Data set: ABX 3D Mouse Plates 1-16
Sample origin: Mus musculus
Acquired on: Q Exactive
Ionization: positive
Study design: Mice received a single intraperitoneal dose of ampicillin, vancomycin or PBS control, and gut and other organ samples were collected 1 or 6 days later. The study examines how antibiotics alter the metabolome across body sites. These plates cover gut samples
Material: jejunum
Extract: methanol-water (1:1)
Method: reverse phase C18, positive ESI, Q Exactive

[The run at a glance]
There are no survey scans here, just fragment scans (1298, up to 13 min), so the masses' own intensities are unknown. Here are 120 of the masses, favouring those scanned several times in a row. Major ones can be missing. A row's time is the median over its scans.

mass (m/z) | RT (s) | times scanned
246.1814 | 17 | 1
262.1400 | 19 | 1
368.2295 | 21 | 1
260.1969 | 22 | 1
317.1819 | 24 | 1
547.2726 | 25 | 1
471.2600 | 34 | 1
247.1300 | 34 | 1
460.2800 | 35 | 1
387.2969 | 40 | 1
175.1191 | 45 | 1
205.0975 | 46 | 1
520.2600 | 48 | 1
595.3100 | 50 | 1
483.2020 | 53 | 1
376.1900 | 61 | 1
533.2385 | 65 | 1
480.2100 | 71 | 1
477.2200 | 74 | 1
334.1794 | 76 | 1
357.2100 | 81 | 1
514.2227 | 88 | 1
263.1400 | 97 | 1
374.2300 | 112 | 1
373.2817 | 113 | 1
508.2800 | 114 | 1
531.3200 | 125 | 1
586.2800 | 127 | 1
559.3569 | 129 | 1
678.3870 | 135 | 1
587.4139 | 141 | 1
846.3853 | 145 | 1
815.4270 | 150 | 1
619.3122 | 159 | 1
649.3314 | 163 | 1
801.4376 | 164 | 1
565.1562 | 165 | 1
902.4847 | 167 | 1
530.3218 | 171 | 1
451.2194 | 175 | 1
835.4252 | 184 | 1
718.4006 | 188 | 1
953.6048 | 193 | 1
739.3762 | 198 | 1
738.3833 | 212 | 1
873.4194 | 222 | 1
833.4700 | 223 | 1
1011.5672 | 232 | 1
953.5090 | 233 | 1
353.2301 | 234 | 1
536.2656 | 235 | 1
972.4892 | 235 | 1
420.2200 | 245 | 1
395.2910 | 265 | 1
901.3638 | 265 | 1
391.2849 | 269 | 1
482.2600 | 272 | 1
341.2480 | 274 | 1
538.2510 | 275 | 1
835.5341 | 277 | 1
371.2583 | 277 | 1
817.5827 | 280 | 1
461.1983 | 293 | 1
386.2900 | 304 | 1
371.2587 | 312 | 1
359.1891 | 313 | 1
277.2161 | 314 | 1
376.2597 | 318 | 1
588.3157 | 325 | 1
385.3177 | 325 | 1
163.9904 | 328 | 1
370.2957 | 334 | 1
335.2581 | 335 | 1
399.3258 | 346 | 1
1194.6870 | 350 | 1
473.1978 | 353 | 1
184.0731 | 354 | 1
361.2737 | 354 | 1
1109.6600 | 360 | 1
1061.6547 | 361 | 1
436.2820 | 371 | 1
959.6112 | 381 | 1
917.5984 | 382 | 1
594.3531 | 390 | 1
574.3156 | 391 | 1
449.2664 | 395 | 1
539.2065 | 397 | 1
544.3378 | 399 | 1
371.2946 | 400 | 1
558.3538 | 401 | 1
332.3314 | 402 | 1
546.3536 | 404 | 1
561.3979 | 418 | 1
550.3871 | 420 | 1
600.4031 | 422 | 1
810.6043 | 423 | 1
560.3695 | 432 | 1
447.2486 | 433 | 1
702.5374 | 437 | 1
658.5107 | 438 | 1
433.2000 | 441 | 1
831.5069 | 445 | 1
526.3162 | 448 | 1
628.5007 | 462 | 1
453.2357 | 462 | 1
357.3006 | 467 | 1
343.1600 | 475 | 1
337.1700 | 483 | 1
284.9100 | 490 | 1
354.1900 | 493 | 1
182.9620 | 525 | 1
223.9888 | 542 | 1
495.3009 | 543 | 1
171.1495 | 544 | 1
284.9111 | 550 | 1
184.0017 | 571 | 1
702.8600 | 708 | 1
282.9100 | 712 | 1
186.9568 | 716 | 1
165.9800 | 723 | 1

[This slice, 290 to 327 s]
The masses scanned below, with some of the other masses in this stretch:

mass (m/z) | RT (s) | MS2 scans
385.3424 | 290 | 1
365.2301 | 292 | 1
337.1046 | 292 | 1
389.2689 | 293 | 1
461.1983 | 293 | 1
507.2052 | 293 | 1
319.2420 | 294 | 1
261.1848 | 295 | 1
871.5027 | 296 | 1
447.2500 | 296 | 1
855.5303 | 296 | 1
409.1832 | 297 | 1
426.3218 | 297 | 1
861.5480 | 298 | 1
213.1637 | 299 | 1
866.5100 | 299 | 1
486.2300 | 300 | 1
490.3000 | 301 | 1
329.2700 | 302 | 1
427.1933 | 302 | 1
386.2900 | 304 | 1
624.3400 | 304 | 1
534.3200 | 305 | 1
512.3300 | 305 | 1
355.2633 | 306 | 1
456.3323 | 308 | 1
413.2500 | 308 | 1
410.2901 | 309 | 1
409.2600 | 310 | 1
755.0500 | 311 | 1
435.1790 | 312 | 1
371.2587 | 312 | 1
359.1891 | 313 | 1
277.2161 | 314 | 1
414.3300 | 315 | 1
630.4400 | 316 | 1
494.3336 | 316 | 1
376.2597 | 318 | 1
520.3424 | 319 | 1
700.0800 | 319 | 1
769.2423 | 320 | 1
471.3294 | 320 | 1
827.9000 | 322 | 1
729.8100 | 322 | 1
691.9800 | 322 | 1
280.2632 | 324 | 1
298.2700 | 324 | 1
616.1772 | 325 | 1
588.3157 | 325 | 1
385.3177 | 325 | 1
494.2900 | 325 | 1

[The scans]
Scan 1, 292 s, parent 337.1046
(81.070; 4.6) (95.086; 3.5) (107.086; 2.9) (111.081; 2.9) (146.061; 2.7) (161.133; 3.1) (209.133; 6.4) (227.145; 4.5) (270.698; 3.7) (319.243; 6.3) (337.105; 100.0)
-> Ion formula probably C18H18NaO5+.

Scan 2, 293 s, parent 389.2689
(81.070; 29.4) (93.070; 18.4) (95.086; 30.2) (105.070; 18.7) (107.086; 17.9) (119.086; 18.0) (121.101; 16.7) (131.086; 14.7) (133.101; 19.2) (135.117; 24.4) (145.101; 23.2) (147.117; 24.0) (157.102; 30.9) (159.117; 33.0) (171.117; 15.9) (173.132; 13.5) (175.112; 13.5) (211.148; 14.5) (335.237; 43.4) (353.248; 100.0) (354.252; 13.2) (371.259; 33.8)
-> C24H37O4+; most likely C24H40O6 as [M+H-2H2O]+. No structure assigned. Likely class: Steroids and steroid derivatives.
Chance of each structure: 3beta,7alpha,12alpha-Trihydroxychol-5-en-24-oic Acid, CC(CCC(=O)O)C1CCC2C3C(O)C=C4CC(O)CCC4(C)C3CC(O)C12C as [M+H-H2O]+: 0.11; CC(CCC(=O)O)C1CCC2C3C(O)C(O)C4CC(O)CCC4(C)C3CC(O)C12C as [M+H-2H2O]+: 0.05; CC(CCC(=O)O)C1CCC2C3C(=O)C(O)C4CC(O)CCC4(C)C3CCC12C as [M+H-H2O]+: 0.04; none of these: 0.80
Peak formulas, by exact mass: 81.070 C6H9+; 93.070 C7H9+; 95.086 C7H11+; 105.070 C8H9+; 107.086 C8H11+; 119.086 C9H11+; 121.101 C9H13+; 131.086 C10H11+; 133.101 C10H13+; 135.117 C10H15+; 145.101 C11H13+; 147.117 C11H15+; 157.102 C12H13+; 159.117 C12H15+; 171.117 C13H15+; 173.132 C13H17+; 175.112 C12H15O+; 211.148 C16H19+ (C8H18O4 lost); 335.237 C24H31O+ (3 H2O lost); 353.248 C24H33O2+ (2 H2O lost); 371.259 C24H35O3+ (H2O lost)

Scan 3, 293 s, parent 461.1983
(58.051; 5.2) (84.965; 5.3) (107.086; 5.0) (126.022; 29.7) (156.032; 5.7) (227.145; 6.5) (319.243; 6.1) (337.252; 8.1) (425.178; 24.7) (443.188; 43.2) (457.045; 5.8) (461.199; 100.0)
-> Mass differences fit H2O to 443.188, 2 H2O to 425.178. Low-mass fragments fit 107.086 C8H11+. Formula: undetermined. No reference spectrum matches.

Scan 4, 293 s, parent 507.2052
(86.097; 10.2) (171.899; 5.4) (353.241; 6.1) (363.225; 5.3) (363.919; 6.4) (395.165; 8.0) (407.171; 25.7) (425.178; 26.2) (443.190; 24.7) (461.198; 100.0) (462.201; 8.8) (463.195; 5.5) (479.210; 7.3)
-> Mass differences fit CH2O2 + H2O to 443.190. Low-mass fragments fit 86.097 C5H12N+. Formula: undetermined. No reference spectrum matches.

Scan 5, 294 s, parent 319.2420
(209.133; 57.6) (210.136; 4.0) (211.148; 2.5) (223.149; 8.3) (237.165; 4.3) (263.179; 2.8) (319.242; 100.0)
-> Ion formula probably C24H31+. A better scan would help confirm this.
Peak formulas, by exact mass: 209.133 C16H17+ (C8H14 lost); 211.148 C16H19+ (C8H12 lost); 223.149 C17H19+ (C7H12 lost); 237.165 C18H21+ (C6H10 lost); 319.242 precursor

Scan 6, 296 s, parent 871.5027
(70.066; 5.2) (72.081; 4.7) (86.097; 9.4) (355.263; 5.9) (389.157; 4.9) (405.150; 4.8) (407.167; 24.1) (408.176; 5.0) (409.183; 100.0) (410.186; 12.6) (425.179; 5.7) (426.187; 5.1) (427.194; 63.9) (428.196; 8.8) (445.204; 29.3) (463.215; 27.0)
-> Low-mass fragments fit 86.097 C5H12N+, 70.066 C4H8N+. Formula: undetermined. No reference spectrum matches.

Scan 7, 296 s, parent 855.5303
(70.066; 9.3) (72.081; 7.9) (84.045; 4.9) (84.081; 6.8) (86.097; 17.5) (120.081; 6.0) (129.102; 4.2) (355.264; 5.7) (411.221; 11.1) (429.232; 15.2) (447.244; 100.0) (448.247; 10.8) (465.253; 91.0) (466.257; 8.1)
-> Low-mass fragments fit 120.081 C8H10N+, 86.097 C5H12N+, 84.081 C5H10N+, 72.081 C4H10N+, 70.066 C4H8N+. Commonly read as 86.097 (leucine or isoleucine immonium), though other structures fit. Formula: undetermined. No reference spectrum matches.

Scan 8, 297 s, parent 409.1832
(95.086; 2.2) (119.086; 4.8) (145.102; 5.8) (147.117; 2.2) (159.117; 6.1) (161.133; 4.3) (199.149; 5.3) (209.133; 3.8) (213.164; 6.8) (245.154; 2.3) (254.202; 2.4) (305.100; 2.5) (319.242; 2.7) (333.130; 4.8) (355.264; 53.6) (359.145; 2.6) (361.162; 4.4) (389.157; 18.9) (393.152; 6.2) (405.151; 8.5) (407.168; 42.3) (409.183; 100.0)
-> Ion formula probably C19H30NaO8+. This spectrum alone may not be enough to confirm it.

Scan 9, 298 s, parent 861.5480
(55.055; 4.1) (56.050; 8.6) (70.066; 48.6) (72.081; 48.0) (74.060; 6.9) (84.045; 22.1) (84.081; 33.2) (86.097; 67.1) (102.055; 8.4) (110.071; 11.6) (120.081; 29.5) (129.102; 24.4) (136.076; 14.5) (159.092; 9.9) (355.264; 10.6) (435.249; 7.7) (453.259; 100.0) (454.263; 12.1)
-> Low-mass fragments fit 159.092 C10H11N2+, 136.076 C8H10NO+, 120.081 C8H10N+, 110.071 C5H8N3+, 102.055 C4H8NO2+, 86.097 C5H12N+, 84.081 C5H10N+, 84.045 C4H6NO+, 74.060 C3H8NO+, 72.081 C4H10N+, 70.066 C4H8N+, 56.050 C3H6N+. Commonly read as 120.081 (phenylalanine immonium), 86.097 (leucine or isoleucine immonium), 84.081 (lysine or pipecolate immonium), though other structures fit. Formula: undetermined. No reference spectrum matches.

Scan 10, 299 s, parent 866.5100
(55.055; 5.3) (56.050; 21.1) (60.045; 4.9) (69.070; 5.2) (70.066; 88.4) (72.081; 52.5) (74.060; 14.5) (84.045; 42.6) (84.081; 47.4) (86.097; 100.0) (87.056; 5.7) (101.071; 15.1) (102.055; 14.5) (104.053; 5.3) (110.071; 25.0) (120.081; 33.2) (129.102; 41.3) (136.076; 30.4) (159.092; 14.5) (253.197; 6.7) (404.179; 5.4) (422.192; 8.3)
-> Low-mass fragments fit 159.092 C10H11N2+, 136.076 C8H10NO+, 120.081 C8H10N+, 110.071 C5H8N3+, 102.055 C4H8NO2+, 101.071 C4H9N2O+, 87.056 C3H7N2O+, 86.097 C5H12N+, 84.081 C5H10N+, 84.045 C4H6NO+, 74.060 C3H8NO+, 72.081 C4H10N+, 70.066 C4H8N+, 69.070 C5H9+, 56.050 C3H6N+, 55.055 C4H7+. Commonly read as 136.076 (tyrosine immonium), 120.081 (phenylalanine immonium), 110.071 (histidine immonium), though other structures fit. Formula: undetermined. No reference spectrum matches.

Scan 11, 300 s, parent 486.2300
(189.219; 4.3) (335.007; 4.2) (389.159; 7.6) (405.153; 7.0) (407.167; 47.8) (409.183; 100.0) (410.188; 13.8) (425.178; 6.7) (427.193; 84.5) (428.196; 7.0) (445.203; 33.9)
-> Ranked ion formulas (unconfirmed): C18H36N3O12+, score 0.40. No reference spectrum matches.

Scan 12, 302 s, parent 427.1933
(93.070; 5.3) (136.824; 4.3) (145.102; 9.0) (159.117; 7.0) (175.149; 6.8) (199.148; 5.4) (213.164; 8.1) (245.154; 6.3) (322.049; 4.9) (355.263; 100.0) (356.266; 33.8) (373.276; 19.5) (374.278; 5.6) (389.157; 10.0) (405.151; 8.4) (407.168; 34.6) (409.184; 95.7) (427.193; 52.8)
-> Mass differences fit H2O to 409.184. Low-mass fragments fit 159.117 C12H15+, 145.102 C11H13+, 93.070 C7H9+. Formula: undetermined. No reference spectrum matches.

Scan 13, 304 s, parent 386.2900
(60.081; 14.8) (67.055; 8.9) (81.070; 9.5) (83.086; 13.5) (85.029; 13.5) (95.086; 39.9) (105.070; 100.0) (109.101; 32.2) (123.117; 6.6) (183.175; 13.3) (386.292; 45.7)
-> Tentatively the lipid CAR 14:1;O (C21H39NO5, [M+H]+).
Peak formulas, by exact mass: 60.081 C3H10N+; 67.055 C5H7+; 81.070 C6H9+; 83.086 C6H11+; 85.029 C4H5O2+; 95.086 C7H11+; 105.070 C8H9+; 109.101 C8H13+; 123.117 C9H15+; 183.175 C12H23O+; 386.292 precursor

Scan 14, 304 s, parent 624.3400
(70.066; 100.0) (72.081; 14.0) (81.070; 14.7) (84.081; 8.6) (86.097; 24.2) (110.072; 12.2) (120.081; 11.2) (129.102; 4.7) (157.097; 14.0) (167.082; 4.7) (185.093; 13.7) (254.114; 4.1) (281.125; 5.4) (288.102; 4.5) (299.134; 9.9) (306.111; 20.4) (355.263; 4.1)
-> Low-mass fragments fit 157.097 C7H13N2O2+, 120.081 C8H10N+, 110.072 C5H8N3+, 86.097 C5H12N+, 84.081 C5H10N+, 81.070 C6H9+, 72.081 C4H10N+, 70.066 C4H8N+. Commonly read as 86.097 (leucine or isoleucine immonium), 70.066 (proline immonium), though other structures fit. Ranked ion formulas (unconfirmed): C33H46N5O7+, score 0.12. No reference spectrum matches.

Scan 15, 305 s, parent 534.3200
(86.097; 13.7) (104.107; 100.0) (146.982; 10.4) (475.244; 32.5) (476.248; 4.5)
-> Tentatively the lipid LPC 16:0;O (C24H50NO8P, [M+Na]+).
Peak formulas, by exact mass: 86.097 C5H12N+; 104.107 C5H14NO+; 146.982 C2H5NaO4P+; 475.244 C21H41NaO8P+ (C3H9N lost)

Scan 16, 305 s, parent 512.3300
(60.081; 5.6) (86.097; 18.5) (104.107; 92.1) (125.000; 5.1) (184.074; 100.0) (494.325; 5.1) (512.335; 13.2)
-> Low-mass fragments fit 104.107 C5H14NO+, 86.097 C5H12N+, 60.081 C3H10N+. Commonly read as 104.107 (choline), though other structures fit. Formula: undetermined. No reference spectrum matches.

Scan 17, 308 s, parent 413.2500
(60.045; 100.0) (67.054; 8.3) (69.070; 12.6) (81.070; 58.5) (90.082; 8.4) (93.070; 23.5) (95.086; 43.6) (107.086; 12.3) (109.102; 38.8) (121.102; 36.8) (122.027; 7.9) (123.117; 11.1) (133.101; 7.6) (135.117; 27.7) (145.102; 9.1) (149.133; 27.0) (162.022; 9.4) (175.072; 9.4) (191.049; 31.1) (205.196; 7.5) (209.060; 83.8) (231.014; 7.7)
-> Low-mass fragments fit 149.133 C11H17+, 145.102 C11H13+, 135.117 C10H15+, 133.101 C10H13+, 123.117 C9H15+, 121.102 C9H13+, 109.102 C8H13+, 107.086 C8H11+, 95.086 C7H11+, 93.070 C7H9+, 81.070 C6H9+, 69.070 C5H9+, 67.054 C5H7+, 60.045 C2H6NO+. Formula: undetermined. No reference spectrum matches.

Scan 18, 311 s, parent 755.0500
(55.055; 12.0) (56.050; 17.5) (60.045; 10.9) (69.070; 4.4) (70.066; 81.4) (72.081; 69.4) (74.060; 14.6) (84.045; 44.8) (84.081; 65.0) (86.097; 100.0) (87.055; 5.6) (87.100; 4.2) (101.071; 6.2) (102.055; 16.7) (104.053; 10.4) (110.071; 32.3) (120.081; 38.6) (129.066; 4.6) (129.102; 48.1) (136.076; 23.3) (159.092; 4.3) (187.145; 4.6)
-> Low-mass fragments fit 136.076 C8H10NO+, 120.081 C8H10N+, 110.071 C5H8N3+, 102.055 C4H8NO2+, 101.071 C4H9N2O+, 87.055 C3H7N2O+, 86.097 C5H12N+, 84.081 C5H10N+, 84.045 C4H6NO+, 74.060 C3H8NO+, 72.081 C4H10N+, 70.066 C4H8N+, 60.045 C2H6NO+, 56.050 C3H6N+, 55.055 C4H7+. Commonly read as 136.076 (tyrosine immonium), 120.081 (phenylalanine immonium), 110.071 (histidine immonium), though other structures fit. Formula: undetermined. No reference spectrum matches.

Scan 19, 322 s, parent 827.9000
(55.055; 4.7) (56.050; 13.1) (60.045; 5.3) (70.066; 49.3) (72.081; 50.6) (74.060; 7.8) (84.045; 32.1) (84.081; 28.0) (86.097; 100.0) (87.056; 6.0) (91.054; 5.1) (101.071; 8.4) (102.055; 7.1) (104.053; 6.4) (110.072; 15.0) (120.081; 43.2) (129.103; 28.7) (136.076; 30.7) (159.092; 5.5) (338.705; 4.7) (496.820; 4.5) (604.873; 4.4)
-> Low-mass fragments fit 159.092 C10H11N2+, 136.076 C8H10NO+, 120.081 C8H10N+, 110.072 C5H8N3+, 102.055 C4H8NO2+, 101.071 C4H9N2O+, 91.054 C7H7+, 87.056 C3H7N2O+, 86.097 C5H12N+, 84.081 C5H10N+, 84.045 C4H6NO+, 74.060 C3H8NO+, 72.081 C4H10N+, 70.066 C4H8N+, 60.045 C2H6NO+, 56.050 C3H6N+. Commonly read as 136.076 (tyrosine immonium), 120.081 (phenylalanine immonium), 110.072 (histidine immonium), though other structures fit. Formula: undetermined. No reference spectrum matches.

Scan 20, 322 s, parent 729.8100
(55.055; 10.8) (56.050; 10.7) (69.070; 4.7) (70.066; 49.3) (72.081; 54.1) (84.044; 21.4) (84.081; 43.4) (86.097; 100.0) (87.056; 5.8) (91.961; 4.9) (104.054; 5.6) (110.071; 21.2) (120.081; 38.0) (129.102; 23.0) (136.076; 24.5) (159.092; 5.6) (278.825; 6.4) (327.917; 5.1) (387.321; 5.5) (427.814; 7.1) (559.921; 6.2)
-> Low-mass fragments fit 159.092 C10H11N2+, 136.076 C8H10NO+, 120.081 C8H10N+, 110.071 C5H8N3+, 87.056 C3H7N2O+, 86.097 C5H12N+, 84.081 C5H10N+, 84.044 C4H6NO+, 72.081 C4H10N+, 70.066 C4H8N+, 56.050 C3H6N+, 55.055 C4H7+. Commonly read as 136.076 (tyrosine immonium), 120.081 (phenylalanine immonium), 110.071 (histidine immonium), though other structures fit. Formula: undetermined. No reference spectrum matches.

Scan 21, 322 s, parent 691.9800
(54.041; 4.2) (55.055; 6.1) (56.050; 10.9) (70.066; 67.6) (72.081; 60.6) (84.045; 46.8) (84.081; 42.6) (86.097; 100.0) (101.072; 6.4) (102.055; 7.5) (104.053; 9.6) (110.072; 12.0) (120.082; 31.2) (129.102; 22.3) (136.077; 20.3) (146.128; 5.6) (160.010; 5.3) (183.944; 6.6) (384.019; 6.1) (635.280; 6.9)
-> Low-mass fragments fit 120.082 C8H10N+, 110.072 C5H8N3+, 102.055 C4H8NO2+, 101.072 C4H9N2O+, 86.097 C5H12N+, 84.081 C5H10N+, 84.045 C4H6NO+, 72.081 C4H10N+, 70.066 C4H8N+, 56.050 C3H6N+, 55.055 C4H7+. Commonly read as 120.082 (phenylalanine immonium), 86.097 (leucine or isoleucine immonium), 84.081 (lysine or pipecolate immonium), though other structures fit. Formula: undetermined. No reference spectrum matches.

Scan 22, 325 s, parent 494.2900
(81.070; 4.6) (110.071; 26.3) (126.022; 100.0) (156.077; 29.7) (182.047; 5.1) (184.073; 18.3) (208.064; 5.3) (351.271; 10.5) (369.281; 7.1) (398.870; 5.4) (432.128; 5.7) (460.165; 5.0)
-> Low-mass fragments fit 156.077 C6H10N3O2+, 110.071 C5H8N3+. Commonly read as 110.071 (histidine immonium), though other structures fit. Formula: undetermined. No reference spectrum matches.

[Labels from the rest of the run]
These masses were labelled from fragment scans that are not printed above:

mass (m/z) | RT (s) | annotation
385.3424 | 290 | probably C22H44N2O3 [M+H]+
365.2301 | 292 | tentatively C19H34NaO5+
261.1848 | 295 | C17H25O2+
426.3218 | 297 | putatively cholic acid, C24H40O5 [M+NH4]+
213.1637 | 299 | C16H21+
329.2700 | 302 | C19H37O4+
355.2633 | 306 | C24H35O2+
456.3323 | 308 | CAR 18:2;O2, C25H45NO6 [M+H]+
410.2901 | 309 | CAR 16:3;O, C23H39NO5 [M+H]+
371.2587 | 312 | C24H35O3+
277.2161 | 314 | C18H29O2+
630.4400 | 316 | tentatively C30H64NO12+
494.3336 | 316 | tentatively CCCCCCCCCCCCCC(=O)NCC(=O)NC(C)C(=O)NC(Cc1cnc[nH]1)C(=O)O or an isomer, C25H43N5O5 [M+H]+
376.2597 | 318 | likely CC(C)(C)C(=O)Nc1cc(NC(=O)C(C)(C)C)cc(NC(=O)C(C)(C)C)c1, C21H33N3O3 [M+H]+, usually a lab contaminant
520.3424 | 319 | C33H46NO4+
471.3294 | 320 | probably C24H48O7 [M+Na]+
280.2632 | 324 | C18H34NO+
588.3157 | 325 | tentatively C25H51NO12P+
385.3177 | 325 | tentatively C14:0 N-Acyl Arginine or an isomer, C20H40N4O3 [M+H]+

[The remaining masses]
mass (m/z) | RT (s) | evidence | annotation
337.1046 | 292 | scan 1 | tentatively C18H18NaO5+
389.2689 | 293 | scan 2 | probably C24H40O6 [M+H-2H2O]+
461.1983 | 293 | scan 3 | no label
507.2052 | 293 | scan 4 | no label
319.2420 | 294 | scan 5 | tentatively C24H31+
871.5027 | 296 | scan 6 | no label
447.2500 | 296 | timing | probably [M+K]+ of the molecule that gives 426.3218 (putatively cholic acid)
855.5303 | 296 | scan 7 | no label
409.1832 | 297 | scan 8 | tentatively C19H30NaO8+
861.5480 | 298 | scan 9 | no label
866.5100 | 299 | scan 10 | no label
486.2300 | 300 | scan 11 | no label
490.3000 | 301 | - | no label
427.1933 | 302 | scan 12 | no label
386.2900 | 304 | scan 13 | tentatively CAR 14:1;O, C21H39NO5 [M+H]+
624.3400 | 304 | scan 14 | no label
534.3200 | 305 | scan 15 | tentatively LPC 16:0;O, C24H50NO8P [M+Na]+
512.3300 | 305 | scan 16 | no label
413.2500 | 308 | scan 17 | no label
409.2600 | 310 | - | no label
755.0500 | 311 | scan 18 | no label
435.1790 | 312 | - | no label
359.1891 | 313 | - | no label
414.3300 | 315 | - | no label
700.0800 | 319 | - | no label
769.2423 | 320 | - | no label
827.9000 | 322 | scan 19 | no label
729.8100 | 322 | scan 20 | no label
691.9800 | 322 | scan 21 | no label
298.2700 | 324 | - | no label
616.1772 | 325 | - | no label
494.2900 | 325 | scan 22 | no label

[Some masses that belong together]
- At 297 s, 2 masses probably come from one molecule, putatively cholic acid (C24H40O5): 426.3218 [M+NH4]+ and 447.2500 [M+K]+.